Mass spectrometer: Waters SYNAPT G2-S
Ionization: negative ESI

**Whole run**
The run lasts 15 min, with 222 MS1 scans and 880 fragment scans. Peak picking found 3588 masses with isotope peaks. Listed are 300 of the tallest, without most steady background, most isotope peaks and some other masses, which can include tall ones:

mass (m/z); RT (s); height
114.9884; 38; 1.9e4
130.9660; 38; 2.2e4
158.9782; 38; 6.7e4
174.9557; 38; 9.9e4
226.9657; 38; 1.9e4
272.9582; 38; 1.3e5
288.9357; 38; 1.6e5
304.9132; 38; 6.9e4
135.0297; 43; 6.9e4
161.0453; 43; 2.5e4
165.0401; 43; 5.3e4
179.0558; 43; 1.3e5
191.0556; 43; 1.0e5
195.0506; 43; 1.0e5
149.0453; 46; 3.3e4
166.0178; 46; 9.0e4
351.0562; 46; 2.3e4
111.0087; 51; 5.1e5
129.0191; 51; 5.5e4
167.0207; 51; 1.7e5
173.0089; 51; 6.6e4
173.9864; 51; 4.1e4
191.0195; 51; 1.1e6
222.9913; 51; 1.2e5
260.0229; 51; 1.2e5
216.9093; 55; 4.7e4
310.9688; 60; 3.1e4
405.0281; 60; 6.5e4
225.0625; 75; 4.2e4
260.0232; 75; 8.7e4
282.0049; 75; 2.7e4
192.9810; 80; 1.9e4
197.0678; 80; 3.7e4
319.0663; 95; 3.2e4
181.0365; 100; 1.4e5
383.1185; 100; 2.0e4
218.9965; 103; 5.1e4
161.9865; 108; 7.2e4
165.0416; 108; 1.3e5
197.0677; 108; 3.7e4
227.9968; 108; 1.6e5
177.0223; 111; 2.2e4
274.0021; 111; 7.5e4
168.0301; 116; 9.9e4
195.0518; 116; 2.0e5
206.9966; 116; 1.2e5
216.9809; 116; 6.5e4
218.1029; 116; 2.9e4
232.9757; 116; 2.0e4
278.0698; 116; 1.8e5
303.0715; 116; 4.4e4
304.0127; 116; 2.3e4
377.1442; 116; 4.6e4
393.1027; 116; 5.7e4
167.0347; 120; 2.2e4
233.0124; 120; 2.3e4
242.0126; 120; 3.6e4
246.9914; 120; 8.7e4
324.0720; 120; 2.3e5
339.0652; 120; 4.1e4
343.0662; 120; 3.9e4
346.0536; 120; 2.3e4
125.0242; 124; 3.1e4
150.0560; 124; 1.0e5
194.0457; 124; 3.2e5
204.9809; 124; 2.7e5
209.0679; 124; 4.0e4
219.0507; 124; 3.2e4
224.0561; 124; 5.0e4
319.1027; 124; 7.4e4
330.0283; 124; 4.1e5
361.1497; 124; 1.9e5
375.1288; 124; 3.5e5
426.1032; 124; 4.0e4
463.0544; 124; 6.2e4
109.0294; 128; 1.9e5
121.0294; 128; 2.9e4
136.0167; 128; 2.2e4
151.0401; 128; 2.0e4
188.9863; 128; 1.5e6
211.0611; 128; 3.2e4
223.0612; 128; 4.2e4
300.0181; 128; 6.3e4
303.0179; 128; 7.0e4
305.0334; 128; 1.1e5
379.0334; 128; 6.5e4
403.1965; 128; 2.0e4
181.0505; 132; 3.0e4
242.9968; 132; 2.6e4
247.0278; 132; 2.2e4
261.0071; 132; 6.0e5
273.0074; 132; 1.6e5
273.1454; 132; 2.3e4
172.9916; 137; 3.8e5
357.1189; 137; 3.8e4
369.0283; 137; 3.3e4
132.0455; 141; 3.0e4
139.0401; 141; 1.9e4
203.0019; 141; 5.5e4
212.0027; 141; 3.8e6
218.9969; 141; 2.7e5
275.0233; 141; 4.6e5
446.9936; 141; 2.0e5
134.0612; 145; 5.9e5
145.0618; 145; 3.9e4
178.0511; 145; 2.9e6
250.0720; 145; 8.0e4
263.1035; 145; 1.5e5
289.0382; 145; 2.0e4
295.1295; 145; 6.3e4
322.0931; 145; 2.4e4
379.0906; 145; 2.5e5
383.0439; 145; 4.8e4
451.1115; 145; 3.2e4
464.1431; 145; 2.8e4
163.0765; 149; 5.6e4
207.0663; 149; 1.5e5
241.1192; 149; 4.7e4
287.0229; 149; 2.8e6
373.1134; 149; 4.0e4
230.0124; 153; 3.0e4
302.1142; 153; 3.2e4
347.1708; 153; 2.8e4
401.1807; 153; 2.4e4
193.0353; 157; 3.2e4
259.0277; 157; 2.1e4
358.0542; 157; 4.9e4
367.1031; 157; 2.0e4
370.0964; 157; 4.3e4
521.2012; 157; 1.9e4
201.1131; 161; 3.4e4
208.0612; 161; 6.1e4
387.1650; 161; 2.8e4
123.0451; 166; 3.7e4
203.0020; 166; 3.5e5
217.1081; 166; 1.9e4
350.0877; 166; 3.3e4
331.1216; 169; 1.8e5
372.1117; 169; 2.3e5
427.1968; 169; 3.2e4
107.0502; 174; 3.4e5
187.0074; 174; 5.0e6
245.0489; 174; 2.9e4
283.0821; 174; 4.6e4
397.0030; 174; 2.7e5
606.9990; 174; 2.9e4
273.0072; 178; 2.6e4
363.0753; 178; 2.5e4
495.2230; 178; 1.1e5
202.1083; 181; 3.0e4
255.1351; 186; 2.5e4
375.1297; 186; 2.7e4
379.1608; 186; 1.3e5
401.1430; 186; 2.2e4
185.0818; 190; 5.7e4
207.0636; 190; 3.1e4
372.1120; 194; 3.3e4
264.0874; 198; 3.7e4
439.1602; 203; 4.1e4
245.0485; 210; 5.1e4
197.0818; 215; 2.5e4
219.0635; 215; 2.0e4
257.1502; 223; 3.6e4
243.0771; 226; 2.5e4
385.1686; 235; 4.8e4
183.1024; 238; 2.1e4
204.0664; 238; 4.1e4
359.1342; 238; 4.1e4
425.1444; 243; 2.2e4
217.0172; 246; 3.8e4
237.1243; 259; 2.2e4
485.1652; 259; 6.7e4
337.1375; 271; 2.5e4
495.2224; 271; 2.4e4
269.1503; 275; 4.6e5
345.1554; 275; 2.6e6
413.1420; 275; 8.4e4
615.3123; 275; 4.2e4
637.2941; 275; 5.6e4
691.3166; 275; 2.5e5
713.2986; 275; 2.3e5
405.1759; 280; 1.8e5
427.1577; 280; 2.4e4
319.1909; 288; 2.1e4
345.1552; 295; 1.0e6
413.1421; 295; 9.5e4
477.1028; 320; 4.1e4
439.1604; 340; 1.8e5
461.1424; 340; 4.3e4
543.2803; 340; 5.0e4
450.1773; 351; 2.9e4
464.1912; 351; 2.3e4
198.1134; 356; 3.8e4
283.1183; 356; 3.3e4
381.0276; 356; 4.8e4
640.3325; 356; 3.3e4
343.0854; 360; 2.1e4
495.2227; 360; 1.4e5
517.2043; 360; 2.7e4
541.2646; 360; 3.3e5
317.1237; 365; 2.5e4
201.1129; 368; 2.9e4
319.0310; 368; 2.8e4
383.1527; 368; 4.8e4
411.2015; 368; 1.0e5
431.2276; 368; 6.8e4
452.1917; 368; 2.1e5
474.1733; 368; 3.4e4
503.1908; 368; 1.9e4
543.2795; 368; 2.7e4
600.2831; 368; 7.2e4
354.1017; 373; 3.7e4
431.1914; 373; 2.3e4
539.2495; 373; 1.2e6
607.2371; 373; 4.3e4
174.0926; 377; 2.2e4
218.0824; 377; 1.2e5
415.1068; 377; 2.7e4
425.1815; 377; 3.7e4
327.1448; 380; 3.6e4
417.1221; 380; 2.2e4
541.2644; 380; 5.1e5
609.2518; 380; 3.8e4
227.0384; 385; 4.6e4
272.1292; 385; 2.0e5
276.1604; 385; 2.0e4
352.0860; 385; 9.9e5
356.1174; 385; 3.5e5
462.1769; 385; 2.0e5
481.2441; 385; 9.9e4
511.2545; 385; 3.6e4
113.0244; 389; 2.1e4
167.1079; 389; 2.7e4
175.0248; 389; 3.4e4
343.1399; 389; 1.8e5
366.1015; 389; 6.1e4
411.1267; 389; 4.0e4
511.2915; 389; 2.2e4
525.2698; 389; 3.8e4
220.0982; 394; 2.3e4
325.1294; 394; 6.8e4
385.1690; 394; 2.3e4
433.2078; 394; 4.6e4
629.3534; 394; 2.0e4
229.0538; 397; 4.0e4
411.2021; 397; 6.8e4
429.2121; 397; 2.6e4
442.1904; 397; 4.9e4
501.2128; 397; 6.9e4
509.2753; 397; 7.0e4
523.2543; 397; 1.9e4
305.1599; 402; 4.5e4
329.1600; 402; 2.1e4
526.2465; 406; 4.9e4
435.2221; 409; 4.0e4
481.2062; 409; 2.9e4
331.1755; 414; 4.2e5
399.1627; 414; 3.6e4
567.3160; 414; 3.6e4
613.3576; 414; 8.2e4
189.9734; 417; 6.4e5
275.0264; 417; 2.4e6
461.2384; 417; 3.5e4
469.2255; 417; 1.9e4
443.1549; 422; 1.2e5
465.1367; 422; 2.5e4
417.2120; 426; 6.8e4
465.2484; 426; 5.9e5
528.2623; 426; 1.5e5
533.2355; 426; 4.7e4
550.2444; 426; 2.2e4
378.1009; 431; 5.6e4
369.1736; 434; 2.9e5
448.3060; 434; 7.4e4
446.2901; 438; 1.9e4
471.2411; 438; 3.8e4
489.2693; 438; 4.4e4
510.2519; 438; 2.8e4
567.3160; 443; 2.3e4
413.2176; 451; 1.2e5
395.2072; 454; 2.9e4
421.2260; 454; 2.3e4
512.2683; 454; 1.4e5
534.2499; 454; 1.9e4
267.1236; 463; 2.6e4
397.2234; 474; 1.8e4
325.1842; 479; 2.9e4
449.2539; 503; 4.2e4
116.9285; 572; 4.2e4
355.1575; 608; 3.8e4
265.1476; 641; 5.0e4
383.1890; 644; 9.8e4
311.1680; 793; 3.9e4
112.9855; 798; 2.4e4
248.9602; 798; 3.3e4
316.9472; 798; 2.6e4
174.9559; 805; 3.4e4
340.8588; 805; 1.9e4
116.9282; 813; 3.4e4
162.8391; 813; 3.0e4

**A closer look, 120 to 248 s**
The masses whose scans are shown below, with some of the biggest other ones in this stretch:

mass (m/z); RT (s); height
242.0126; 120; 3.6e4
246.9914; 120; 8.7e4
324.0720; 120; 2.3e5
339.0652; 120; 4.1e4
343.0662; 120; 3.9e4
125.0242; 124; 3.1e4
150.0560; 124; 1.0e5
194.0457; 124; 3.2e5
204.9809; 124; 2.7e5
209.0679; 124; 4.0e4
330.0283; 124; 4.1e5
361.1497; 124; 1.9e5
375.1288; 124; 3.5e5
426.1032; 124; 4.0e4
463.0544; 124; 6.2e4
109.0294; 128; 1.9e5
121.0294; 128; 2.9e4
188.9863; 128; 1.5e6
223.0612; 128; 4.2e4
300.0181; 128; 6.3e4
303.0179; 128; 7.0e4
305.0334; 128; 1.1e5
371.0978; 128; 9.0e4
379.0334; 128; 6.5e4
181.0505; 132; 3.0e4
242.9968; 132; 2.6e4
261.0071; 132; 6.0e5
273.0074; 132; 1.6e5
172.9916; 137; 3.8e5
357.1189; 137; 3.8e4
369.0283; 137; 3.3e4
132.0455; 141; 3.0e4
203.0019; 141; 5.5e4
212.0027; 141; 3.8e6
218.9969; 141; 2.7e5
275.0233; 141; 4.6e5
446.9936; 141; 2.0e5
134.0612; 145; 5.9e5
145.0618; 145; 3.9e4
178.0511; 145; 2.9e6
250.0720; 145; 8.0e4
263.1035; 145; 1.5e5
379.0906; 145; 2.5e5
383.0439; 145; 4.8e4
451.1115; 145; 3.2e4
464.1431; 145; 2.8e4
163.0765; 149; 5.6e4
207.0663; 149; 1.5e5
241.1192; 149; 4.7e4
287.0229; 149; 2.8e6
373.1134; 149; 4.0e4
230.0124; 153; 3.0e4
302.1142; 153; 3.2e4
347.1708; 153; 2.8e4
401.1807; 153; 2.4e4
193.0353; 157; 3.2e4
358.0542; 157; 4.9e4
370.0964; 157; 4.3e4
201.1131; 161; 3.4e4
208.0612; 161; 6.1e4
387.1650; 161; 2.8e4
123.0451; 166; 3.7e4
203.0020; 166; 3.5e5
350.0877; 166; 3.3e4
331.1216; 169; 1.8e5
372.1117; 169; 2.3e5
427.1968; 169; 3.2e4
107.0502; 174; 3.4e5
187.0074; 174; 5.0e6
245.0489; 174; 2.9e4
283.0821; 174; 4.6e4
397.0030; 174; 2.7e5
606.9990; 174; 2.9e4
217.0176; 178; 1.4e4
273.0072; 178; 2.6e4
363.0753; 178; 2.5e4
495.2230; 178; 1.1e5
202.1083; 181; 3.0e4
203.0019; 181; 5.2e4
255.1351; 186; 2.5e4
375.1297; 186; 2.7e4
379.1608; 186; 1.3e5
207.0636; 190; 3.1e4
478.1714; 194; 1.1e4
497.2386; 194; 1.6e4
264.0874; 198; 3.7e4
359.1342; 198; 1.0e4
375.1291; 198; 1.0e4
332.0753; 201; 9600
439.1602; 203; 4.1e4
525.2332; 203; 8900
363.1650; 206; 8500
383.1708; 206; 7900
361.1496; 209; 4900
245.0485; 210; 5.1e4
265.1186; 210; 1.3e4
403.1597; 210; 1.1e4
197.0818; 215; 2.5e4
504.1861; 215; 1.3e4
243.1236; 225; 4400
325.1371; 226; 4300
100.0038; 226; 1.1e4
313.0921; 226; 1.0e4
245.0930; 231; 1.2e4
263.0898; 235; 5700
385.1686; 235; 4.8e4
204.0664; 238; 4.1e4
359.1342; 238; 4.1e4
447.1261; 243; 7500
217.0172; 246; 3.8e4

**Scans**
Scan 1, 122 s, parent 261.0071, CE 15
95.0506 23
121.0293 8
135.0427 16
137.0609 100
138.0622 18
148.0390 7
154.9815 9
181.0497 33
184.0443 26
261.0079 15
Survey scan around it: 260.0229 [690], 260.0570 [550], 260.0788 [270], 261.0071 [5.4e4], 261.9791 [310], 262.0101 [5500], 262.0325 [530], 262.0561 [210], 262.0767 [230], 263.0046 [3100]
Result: C9H9O7S-; most likely C9H10O7S as [M-H]-. No structure assigned.
Peak assignments: 95.0506 C6H7O- | 121.0293 C7H5O2- | 137.0609 C8H9O2- | 181.0497 C9H9O4- (SO3 lost) | 261.0079 C9H9O7S- precursor

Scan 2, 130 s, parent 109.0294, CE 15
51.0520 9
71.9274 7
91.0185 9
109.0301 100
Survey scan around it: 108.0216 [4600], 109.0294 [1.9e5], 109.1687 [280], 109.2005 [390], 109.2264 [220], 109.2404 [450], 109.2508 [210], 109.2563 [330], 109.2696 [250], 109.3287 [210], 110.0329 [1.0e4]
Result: C6H5O2-; most likely C6H6O2 as [M-H]-. No structure assigned.

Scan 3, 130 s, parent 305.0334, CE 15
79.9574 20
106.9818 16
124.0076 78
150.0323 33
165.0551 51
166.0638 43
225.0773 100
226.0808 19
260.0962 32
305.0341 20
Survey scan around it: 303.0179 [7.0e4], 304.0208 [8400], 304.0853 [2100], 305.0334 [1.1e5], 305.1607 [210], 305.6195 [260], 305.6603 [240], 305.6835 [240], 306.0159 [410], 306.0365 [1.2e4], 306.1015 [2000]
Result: Tentative composition C11H13O8S-.
Peak assignments: 106.9818 C2H3O3S- | 165.0551 C9H9O3- | 225.0773 C11H13O5- (SO3 lost) | 305.0341 C11H13O8S- precursor

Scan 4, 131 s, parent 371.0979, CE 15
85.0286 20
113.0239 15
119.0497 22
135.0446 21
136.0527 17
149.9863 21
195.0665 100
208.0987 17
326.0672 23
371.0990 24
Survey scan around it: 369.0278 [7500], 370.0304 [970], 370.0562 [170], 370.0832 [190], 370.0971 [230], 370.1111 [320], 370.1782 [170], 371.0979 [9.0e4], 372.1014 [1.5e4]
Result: C16H19O10-; most likely C16H20O10 as [M-H]-. No structure assigned.
Peak assignments: 85.0286 C4H5O2- | 113.0239 C5H5O3- | 119.0497 C8H7O- | 135.0446 C8H7O2- | 195.0665 C10H11O4- | 371.0990 C16H19O10- precursor

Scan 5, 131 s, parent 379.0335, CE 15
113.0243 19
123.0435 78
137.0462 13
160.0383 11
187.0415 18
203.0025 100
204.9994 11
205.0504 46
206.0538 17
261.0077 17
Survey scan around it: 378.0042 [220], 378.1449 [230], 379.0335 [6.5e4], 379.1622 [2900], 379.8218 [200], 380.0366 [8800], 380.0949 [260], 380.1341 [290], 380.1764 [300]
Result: Tentative composition C13H15O11S-.
Peak assignments: 113.0243 C5H5O3- | 137.0462 C4H9O5- | 187.0415 C11H7O3- | 203.0025 C7H7O5S- | 204.9994 C6H5O8- | 205.0504 C11H9O4- | 261.0077 C9H9O7S-

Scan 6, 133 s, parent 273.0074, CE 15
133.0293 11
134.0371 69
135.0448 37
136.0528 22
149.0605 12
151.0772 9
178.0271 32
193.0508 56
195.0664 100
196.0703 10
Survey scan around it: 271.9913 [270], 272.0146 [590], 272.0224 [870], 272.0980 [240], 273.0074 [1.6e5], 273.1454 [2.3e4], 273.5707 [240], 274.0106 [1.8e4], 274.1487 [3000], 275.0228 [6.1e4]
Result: C10H9O7S-; most likely C10H10O7S as [M-H]-. No structure assigned.
Possible structures for C10H10O7S [M-H]- (probability): 34% ferulic acid 4-sulfate, COc1cc(C=CC(=O)O)ccc1OS(=O)(=O)O | 5% Isoferulic acid 3-sulfate, COc1ccc(C=CC(=O)O)cc1OS(=O)(=O)O | 5% COc1ccc(C=CC(=O)O)c(OS(=O)(=O)O)c1 (in silico) | 56% not listed
Peak assignments: 133.0293 C8H5O2- | 135.0448 C8H7O2- | 149.0605 C9H9O2- | 193.0508 C10H9O4- (SO3 lost)

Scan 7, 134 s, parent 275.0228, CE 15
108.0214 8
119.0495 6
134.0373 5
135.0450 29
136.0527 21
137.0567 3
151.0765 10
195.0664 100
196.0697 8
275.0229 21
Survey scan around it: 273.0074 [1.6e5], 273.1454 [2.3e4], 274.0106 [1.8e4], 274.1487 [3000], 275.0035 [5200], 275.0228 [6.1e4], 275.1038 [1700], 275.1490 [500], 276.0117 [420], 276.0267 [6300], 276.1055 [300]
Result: [M-H]- of C10H12O7S. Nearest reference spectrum Dihydro-ferulic acid sulfate, COc1cc(CCC(=O)O)ccc1OS(=O)(=O)O; the fit is partial, so an isomer is as likely.
Peak assignments: 135.0450 C8H7O2- | 151.0765 C9H11O2- | 195.0664 C10H11O4- (SO3 lost) | 275.0229 C10H11O7S- precursor

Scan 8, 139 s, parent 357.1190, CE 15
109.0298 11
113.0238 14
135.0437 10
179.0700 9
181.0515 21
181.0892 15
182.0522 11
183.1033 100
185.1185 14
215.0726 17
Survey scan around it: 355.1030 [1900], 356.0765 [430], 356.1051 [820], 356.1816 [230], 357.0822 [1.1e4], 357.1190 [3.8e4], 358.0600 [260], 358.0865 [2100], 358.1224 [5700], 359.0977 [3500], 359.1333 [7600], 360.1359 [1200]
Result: Tentative composition C16H21O9-. Another ion of the same compound would help confirm this.
Peak assignments: 109.0298 C6H5O2- | 113.0238 C5H5O3- | 179.0700 C10H11O3- | 181.0515 C9H9O4- | 183.1033 C10H15O3- | 185.1185 C10H17O3- | 215.0726 C13H11O3-

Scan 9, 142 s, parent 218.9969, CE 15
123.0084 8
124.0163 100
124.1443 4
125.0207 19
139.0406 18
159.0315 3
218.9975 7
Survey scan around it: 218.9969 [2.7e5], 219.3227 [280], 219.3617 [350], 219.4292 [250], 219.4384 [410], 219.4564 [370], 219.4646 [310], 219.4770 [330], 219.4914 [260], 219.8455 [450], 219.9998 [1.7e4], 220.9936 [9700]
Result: C7H7O6S-; most likely C7H8O6S as [M-H]-. No structure assigned. Class: Organic sulfuric acids and derivatives.
Possible structures for C7H8O6S [M-H]- (probability): 9% Methylpyrogallol sulfate 1, COc1cccc(O)c1OS(=O)(=O)O | 7% Methylpyrogallol sulfate 2, COc1cccc(OS(=O)(=O)O)c1O | 4% 2-methylpyrogallol sulfate, COc1c(O)cccc1OS(=O)(=O)O | 80% not listed
Peak assignments: 139.0406 C7H7O3- (SO3 lost) | 218.9975 C7H7O6S- precursor

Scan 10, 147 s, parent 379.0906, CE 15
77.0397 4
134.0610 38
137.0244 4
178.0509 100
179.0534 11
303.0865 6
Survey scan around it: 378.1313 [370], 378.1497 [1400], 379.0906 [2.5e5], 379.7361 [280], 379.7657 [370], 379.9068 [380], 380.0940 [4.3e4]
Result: C18H14F3N2O4-; most likely C18H15F3N2O4 as [M-H]-. No structure assigned.

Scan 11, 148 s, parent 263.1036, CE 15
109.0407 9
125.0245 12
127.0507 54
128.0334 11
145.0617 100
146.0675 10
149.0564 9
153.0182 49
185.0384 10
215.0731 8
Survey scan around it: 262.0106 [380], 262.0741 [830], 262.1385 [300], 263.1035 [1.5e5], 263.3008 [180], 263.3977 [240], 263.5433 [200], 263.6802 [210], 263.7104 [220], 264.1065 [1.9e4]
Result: [M-H]- of C13H16N2O4; probably Phenylacetylglutamine, NC(=O)CCC(NC(=O)Cc1ccccc1)C(=O)O or a near isomer.
Possible structures for C13H16N2O4 [M-H]- (probability): 24% Phenylacetylglutamine, NC(=O)CCC(NC(=O)Cc1ccccc1)C(=O)O | 16% Phenylacetylisoglutamine, NC(=O)C(CCC(=O)O)NC(=O)Cc1ccccc1 | 60% not listed
Peak assignments: 109.0407 C5H5N2O- | 125.0245 C6H5O3- | 127.0507 C5H7N2O2- | 145.0617 C5H9N2O3- | 149.0564 C4H9N2O4- | 153.0182 C7H5O4-

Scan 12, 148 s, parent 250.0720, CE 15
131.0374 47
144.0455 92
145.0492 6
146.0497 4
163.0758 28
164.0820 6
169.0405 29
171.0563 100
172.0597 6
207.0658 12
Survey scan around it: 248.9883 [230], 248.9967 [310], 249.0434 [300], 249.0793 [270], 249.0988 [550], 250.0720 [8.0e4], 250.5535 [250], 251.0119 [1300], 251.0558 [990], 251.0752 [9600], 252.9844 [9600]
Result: Tentative composition C12H12NO5-.
Peak assignments: 144.0455 C9H6NO- | 163.0758 C10H11O2- (C2HNO3 lost) | 207.0658 C11H11O4- (HNCO lost)

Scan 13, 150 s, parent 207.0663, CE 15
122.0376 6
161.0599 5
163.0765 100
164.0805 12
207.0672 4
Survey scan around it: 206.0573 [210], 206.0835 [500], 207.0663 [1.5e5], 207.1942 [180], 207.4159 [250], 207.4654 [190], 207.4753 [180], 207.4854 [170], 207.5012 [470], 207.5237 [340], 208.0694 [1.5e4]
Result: Elutes with scan 12, whose fragments include this mass, so it may be a piece formed before the scan. Without that clue: Ion formula C11H11O4-; adduct and structure open.
Peak assignments: 161.0599 C10H9O2- (CH2O2 lost) | 163.0765 C10H11O2- (CO2 lost) | 207.0672 C11H11O4- precursor

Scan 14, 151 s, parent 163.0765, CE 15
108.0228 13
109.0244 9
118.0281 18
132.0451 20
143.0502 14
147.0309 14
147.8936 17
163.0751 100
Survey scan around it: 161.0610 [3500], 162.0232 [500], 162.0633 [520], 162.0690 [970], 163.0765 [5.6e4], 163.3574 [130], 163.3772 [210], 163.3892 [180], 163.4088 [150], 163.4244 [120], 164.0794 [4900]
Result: Appears at about the same time as scan 12, whose fragments include this mass, so it may be a piece broken off in the ion source. Without that clue: Tentative composition C10H11O2-.

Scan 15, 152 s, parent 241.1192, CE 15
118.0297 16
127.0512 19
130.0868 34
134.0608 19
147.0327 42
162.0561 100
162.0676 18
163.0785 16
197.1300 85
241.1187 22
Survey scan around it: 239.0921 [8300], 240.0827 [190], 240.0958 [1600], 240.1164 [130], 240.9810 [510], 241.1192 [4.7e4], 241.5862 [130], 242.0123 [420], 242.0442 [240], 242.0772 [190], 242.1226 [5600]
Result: Tentative composition C11H17N2O4-.
Possible structures for C11H18N2O4 [M-H]- (probability): 20% Pyroglutamylleucine, CC(C)CC(NC(=O)C1CCC(=O)N1)C(=O)O | 4% CC(C)CC1NC(=O)C(CCC(=O)O)NC1=O | 4% PyroglutamylIsoleucine, CCC(C)C(NC(=O)C1CCC(=O)N1)C(=O)O | 72% not listed
Peak assignments: 118.0297 C7H4NO- | 127.0512 C5H7N2O2- | 130.0868 C6H12NO2- | 134.0608 C8H8NO- | 162.0561 C9H8NO2- | 197.1300 C10H17N2O2- (CO2 lost) | 241.1187 C11H17N2O4- precursor

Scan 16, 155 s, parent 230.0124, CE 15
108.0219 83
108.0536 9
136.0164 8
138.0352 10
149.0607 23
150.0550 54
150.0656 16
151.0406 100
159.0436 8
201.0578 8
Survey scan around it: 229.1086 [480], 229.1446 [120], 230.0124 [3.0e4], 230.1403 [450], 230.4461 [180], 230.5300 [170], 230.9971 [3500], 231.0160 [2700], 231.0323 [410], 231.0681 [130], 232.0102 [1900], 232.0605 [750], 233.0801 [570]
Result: Tentative composition C8H8NO5S-.
Peak assignments: 150.0550 C8H8NO2- (SO3 lost) | 151.0406 C8H7O3- (HNO2S lost)

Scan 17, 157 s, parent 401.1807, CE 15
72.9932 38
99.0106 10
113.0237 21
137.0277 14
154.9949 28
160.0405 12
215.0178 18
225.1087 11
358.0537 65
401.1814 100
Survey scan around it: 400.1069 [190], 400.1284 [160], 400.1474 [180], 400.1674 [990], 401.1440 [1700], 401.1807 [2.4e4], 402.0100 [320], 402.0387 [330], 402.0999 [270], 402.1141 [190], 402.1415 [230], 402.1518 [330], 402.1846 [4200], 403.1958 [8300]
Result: Tentative composition C19H29O9-.

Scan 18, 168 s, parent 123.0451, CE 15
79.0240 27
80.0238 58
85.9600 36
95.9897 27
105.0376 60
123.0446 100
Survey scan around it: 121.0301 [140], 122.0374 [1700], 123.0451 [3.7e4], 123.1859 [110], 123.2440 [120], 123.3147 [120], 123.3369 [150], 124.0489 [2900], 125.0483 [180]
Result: C7H7O2-; most likely C7H8O2 as [M-H]-. No structure assigned.

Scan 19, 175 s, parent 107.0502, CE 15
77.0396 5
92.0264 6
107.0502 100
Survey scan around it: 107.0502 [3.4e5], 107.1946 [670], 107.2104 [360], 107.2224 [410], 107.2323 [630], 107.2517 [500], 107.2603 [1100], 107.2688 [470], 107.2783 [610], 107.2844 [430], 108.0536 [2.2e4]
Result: Ion formula C7H7O-; adduct and structure open.
Peak assignments: 77.0396 C6H5- (CH2O lost) | 107.0502 C7H7O- precursor

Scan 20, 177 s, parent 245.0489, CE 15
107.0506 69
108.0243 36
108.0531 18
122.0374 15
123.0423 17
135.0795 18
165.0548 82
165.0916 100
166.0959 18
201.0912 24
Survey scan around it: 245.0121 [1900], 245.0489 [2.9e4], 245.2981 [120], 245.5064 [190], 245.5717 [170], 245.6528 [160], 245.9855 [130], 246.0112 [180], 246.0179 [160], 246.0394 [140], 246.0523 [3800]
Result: C10H13O5S-; most likely C10H14O5S as [M-H]-. No structure assigned. This scan alone may not settle the call.
Peak assignments: 107.0506 C7H7O- | 165.0548 C9H9O3- (CH4O2S lost) | 165.0916 C10H13O2- (SO3 lost)

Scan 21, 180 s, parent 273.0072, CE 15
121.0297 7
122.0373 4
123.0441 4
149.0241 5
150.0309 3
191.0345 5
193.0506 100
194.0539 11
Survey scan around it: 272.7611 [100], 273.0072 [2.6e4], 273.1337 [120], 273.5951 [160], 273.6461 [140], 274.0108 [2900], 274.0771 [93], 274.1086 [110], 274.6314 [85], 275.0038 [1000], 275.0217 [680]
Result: C10H9O7S-; most likely C10H10O7S as [M-H]-. No structure assigned.
Peak assignments: 121.0297 C7H5O2- | 149.0241 C8H5O3- | 191.0345 C10H7O4- (H2O3S lost) | 193.0506 C10H9O4- (SO3 lost)

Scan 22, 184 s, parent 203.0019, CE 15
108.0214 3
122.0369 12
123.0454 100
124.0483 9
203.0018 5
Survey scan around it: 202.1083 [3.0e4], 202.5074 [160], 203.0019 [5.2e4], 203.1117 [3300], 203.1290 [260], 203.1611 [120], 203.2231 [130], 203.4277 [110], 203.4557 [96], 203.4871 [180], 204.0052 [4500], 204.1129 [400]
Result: C7H7O5S-; most likely C7H8O5S as [M-H]-. No structure assigned.
Possible structures for C7H8O5S [M-H]- (probability): 26% 2-Methoxyphenol sulfate, COc1ccccc1OS(=O)(=O)O | 7% 3-Methoxyphenol sulfate, COc1cccc(OS(=O)(=O)O)c1 | 67% not listed
Peak assignments: 123.0454 C7H7O2- (SO3 lost) | 203.0018 C7H7O5S- precursor

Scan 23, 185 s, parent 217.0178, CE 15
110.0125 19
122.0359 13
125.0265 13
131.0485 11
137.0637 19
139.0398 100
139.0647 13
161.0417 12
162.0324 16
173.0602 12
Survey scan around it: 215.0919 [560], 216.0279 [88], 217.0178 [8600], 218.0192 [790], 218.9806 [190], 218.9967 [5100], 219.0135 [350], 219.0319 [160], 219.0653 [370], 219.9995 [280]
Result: Ion formula C8H9O5S-; adduct and structure open. This scan alone may not settle the call.

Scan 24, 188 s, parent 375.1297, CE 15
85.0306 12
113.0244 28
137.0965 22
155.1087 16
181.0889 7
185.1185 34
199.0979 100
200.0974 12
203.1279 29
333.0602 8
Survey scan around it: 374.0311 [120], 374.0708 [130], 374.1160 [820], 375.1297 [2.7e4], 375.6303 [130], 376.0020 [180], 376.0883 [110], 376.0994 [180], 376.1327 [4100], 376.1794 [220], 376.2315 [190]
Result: Tentative composition C16H23O10-.
Peak assignments: 85.0306 C4H5O2- | 113.0244 C5H5O3- | 137.0965 C9H13O- | 155.1087 C9H15O2- | 185.1185 C10H17O3- | 199.0979 C10H15O4- | 203.1279 C10H19O4-

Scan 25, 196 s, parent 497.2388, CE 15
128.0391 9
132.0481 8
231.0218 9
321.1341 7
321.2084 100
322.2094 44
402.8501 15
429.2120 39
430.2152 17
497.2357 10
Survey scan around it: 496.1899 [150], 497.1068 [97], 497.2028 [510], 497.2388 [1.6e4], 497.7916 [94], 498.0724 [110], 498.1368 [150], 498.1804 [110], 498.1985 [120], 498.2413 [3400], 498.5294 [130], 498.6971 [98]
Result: Tentative composition C25H37O10-.
Peak assignments: 321.1341 C17H21O6- | 321.2084 C19H29O4- | 429.2120 C21H33O9- (C4H4O lost) | 497.2357 C25H37O10- precursor

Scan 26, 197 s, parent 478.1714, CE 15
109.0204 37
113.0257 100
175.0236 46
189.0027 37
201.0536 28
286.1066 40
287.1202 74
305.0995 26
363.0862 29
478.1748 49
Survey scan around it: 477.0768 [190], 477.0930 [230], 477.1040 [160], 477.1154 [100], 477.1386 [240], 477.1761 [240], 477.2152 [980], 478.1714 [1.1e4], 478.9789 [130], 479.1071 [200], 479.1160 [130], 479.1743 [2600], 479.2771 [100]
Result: No confident formula. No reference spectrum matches.

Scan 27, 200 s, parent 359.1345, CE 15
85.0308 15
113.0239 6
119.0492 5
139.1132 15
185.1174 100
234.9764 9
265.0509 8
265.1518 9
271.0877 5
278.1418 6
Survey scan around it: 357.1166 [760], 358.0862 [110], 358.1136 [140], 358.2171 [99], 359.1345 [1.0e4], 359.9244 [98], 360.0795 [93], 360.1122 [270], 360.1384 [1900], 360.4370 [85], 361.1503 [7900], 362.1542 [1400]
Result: Tentative composition C16H23O9-.
Possible structures for C16H24O9 [M-H]- (probability): 13% CC(=CC1C(C(=O)OC2OC(C(=O)O)C(O)C(O)C2O)C1(C)C)CO | 87% not listed
Peak assignments: 85.0308 C4H5O2- | 113.0239 C5H5O3- | 119.0492 C8H7O- | 139.1132 C9H15O- | 185.1174 C10H17O3-

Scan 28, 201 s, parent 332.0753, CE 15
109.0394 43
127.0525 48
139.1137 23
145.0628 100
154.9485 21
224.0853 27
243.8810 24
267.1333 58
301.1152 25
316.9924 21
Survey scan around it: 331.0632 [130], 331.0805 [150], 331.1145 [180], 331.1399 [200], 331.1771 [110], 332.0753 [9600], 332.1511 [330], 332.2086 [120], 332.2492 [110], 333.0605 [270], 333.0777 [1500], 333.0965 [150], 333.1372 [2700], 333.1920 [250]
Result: Tentative composition C14H15NNaO7-. Another ion of the same compound would help confirm this.

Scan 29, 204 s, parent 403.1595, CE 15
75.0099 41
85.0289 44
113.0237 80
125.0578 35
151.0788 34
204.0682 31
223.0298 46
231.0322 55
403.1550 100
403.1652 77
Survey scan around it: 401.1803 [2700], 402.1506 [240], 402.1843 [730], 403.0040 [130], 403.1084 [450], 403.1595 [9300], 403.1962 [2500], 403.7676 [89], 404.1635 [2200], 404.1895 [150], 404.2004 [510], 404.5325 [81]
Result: No confident formula. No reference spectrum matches.

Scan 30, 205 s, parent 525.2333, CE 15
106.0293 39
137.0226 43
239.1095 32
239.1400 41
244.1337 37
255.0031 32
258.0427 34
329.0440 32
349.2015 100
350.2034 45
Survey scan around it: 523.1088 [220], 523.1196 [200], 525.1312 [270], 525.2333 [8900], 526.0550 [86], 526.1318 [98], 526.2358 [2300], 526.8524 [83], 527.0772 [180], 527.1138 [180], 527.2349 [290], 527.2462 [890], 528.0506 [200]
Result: Neutral losses: C6H8O6 to 349.2015. No confident formula. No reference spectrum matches.

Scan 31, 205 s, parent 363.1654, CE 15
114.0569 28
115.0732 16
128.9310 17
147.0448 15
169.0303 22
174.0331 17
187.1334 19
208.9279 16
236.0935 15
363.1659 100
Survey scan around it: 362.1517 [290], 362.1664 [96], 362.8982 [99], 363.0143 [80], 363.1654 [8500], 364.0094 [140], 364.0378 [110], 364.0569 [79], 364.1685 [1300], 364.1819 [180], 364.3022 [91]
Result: Ion formula C16H27O9-; adduct and structure open. This scan alone may not settle the call.

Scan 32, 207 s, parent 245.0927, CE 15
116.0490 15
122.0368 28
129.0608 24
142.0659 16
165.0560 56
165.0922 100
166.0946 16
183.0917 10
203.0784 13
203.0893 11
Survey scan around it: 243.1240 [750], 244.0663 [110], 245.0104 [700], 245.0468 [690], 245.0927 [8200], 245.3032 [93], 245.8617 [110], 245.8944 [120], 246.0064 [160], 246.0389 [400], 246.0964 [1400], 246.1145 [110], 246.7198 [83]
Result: C13H13N2O3-; most likely C13H14N2O3 as [M-H]-. No structure assigned.

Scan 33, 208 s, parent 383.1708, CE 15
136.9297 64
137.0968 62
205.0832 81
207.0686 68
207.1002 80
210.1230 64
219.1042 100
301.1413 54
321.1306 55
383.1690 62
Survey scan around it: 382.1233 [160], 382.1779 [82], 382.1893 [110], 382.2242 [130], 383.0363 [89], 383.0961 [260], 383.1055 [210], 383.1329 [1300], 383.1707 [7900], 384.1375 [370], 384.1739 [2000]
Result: Tentative composition C19H27O8-. Another ion of the same compound would help confirm this.

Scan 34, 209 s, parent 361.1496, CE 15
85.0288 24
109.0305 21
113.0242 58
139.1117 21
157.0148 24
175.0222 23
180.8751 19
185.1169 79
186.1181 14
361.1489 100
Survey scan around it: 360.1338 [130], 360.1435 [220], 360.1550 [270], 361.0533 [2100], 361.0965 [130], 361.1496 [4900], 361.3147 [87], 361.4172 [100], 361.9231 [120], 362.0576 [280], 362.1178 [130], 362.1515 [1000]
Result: Tentative composition C16H25O9-.
Peak assignments: 85.0288 C4H5O2- | 109.0305 C6H5O2- | 113.0242 C5H5O3- | 139.1117 C9H15O- | 157.0148 C6H5O5- | 185.1169 C10H17O3- | 361.1489 C16H25O9- precursor

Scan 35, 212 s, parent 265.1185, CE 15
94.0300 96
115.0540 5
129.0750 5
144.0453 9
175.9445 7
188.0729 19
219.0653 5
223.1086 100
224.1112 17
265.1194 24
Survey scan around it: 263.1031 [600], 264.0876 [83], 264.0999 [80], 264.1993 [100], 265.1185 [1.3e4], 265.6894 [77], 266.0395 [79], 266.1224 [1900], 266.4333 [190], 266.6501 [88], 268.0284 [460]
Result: C13H17N2O4-; most likely C13H18N2O4 as [M-H]-. No structure assigned.
Possible structures for C13H18N2O4 [M-H]- (probability): 19% CC(=O)NC(CCCCn1cccc1C=O)C(=O)O (in silico) | 3% CC(=O)NC(CCCCn1ccccc1=O)C(=O)O (in silico) | 78% not listed
Peak assignments: 94.0300 C5H4NO- | 115.0540 C9H7- | 144.0453 C9H6NO- | 188.0729 C11H10NO2- (C2H7NO2 lost) | 219.0653 C12H11O4- (CH6N2 lost) | 223.1086 C11H15N2O3- (C2H2O lost) | 265.1194 C13H17N2O4- precursor

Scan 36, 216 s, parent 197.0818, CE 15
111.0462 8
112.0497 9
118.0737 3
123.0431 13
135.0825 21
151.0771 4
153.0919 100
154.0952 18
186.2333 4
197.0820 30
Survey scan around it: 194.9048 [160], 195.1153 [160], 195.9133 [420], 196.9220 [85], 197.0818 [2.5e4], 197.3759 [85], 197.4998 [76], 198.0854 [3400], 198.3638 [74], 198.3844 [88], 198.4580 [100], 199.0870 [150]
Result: Ion formula C10H13O4-; adduct and structure open. This scan alone may not settle the call.
Peak assignments: 111.0462 C6H7O2- (C4H6O2 lost) | 135.0825 C9H11O- (CH2O3 lost) | 153.0919 C9H13O2- (CO2 lost) | 197.0820 C10H13O4- precursor

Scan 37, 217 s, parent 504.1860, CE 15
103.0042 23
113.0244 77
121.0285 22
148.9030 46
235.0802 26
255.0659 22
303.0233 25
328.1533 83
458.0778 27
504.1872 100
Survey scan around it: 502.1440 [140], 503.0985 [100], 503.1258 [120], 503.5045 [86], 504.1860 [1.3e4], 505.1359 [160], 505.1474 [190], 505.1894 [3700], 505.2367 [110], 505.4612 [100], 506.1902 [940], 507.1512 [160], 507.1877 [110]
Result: Neutral losses: C6H8O6 to 328.1533. No confident formula. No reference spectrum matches.

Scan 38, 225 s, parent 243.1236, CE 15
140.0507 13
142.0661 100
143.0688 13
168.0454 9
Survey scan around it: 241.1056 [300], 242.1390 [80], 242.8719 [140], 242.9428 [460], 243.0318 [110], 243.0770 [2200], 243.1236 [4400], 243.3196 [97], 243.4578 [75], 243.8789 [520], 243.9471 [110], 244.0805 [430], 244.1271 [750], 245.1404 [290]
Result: Ion formula C12H19O5-; adduct and structure open. This scan alone may not settle the call. Some main peaks are unassigned, so the spectrum may be mixed.

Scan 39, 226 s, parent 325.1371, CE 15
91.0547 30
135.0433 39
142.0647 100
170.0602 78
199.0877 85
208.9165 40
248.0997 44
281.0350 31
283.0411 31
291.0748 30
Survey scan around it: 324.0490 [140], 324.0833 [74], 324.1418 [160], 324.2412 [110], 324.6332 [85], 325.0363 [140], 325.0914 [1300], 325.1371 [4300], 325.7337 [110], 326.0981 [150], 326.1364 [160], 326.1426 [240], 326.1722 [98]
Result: [M-H+HCOONa]- of C12H22N2O4; a weak lead is Gln-C7:0, CCCCCCC(=O)NC(CCC(N)=O)C(=O)O or something close to it. Another ion of the same compound would help confirm this.
Peak assignments: 91.0547 C7H7- | 135.0433 C6H8NaO2- | 142.0647 C8H9NNa- | 199.0877 C12H11N2O-

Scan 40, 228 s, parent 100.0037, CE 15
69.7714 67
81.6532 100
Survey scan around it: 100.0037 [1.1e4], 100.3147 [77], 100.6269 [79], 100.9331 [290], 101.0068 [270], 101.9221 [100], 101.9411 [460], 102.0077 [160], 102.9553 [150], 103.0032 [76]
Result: Tentative composition C3H2NO3-. This scan alone may not settle the call. Some main peaks are unassigned, so the spectrum may be mixed.

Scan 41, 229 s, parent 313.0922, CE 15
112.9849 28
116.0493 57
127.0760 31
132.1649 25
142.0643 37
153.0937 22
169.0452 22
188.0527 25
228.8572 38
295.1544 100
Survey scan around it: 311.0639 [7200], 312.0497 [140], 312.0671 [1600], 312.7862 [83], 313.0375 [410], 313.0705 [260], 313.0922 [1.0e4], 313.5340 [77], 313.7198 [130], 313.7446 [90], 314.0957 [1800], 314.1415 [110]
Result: Tentative composition C14H17O8-. This scan alone may not settle the call. Some main peaks are unassigned, so the spectrum may be mixed.

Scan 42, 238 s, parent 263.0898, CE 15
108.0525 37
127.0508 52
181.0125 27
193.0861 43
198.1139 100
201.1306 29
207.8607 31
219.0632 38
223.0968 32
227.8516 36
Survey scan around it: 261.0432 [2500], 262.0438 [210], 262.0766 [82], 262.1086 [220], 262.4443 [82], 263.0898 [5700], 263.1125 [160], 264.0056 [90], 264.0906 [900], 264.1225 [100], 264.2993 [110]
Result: Tentative composition C12H16NaO5-. Another ion of the same compound would help confirm this. Some main peaks are unassigned, so the spectrum may be mixed.

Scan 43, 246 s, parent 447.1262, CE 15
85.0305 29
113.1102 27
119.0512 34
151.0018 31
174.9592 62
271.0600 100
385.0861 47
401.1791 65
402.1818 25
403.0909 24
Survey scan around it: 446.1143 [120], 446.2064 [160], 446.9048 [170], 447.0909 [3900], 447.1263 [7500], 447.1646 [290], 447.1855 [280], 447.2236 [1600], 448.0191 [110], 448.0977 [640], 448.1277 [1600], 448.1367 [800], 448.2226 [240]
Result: Ion formula C20H24NaO10-; adduct and structure open. Another ion of the same compound would help confirm this. Some main peaks are unassigned, so the spectrum may be mixed. The spectrum may be mixed.

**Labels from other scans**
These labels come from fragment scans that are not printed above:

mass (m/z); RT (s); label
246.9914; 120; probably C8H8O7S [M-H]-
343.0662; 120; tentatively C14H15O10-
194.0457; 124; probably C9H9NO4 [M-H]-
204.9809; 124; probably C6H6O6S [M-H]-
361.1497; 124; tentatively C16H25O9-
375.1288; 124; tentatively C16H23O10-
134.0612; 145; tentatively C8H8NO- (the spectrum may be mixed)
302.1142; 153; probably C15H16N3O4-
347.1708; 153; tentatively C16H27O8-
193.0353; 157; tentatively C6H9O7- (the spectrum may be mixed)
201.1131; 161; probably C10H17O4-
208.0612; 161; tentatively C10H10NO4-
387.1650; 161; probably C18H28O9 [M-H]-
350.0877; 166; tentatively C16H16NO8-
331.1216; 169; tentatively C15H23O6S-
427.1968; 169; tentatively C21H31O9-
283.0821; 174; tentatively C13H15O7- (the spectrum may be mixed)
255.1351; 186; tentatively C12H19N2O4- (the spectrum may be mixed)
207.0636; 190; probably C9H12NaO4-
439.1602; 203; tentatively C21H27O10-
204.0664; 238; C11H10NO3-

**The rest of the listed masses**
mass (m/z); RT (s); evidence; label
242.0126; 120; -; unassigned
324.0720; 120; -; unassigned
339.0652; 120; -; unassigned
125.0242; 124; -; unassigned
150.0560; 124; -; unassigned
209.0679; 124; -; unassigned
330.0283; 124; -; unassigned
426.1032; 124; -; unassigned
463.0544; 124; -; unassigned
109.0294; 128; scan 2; probably C6H6O2 [M-H]-
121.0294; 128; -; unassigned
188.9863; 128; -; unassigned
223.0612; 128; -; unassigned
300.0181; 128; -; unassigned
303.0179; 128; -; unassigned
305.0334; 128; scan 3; tentatively C11H13O8S-
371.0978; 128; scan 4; probably C16H20O10 [M-H]-
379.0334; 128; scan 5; tentatively C13H15O11S-
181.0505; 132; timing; probably an in-source fragment of the molecule that gives 261.0071 (C9H10O7S)
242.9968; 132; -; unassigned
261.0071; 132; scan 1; probably C9H10O7S [M-H]-
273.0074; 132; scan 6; probably C10H10O7S [M-H]-
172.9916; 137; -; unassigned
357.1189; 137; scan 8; tentatively C16H21O9-
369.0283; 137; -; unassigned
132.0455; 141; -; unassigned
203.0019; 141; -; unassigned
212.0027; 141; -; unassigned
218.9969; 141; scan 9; probably C7H8O6S [M-H]-
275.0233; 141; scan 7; tentatively Dihydro-ferulic acid sulfate or an isomer, C10H12O7S [M-H]-
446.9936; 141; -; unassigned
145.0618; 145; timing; probably an in-source fragment of the molecule that gives 263.1035 (likely Phenylacetylglutamine or an isomer)
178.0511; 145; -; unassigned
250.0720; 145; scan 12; tentatively C12H12NO5-
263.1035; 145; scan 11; likely Phenylacetylglutamine or an isomer, C13H16N2O4 [M-H]-
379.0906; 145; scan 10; probably C18H15F3N2O4 [M-H]-
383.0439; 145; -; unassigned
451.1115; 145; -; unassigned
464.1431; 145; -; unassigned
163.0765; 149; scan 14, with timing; C10H11O2-, probably an in-source fragment of the molecule that gives 207.0663 (C11H11O4-)
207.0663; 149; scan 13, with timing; C11H11O4-, probably an in-source fragment of the molecule that gives 250.0720 (tentatively C12H12NO5-)
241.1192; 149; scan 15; tentatively C11H17N2O4-
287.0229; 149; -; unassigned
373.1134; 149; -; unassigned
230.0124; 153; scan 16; tentatively C8H8NO5S-
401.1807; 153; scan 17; tentatively C19H29O9-
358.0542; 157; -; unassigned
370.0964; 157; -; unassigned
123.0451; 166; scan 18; probably C7H8O2 [M-H]-
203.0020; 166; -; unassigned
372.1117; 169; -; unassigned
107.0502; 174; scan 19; C7H7O-
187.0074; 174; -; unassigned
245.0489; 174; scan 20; probably C10H14O5S [M-H]-
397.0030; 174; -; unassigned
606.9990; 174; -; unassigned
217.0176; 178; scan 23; probably C8H9O5S-
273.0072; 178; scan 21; probably C10H10O7S [M-H]-
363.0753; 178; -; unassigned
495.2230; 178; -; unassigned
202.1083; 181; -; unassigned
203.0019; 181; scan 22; probably C7H8O5S [M-H]-
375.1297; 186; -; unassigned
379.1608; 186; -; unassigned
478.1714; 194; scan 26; unassigned
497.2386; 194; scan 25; tentatively C25H37O10-
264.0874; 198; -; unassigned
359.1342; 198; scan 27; tentatively C16H23O9-
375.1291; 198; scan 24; tentatively C16H23O10-
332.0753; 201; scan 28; tentatively C14H15NNaO7-
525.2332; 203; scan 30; unassigned
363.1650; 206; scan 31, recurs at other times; probably C16H27O9- (perhaps background, or a peak's tail)
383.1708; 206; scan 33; tentatively C19H27O8-
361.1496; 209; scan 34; tentatively C16H25O9-
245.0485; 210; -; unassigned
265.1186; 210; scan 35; probably C13H18N2O4 [M-H]-
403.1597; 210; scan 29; unassigned
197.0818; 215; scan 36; probably C10H13O4-
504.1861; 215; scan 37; unassigned
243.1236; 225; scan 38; probably C12H19O5- (the spectrum may be mixed)
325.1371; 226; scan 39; tentatively Gln-C7:0 or an isomer, C12H22N2O4 [M-H+HCOONa]-
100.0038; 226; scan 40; tentatively C3H2NO3- (the spectrum may be mixed)
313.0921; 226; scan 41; tentatively C14H17O8- (the spectrum may be mixed)
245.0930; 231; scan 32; probably C13H14N2O3 [M-H]-
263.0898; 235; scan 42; tentatively C12H16NaO5- (the spectrum may be mixed)
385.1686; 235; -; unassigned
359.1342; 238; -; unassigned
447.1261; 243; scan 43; probably C20H24NaO10- (the spectrum may be mixed)
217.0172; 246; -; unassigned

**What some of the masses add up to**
- At 132 s, 2 masses probably come from one molecule, C9H10O7S: 261.0071 [M-H]- and 181.0505 fragment.
- At 145 s, 2 masses probably come from one molecule, likely Phenylacetylglutamine or an isomer (C13H16N2O4): 263.1035 [M-H]- and 145.0618 fragment.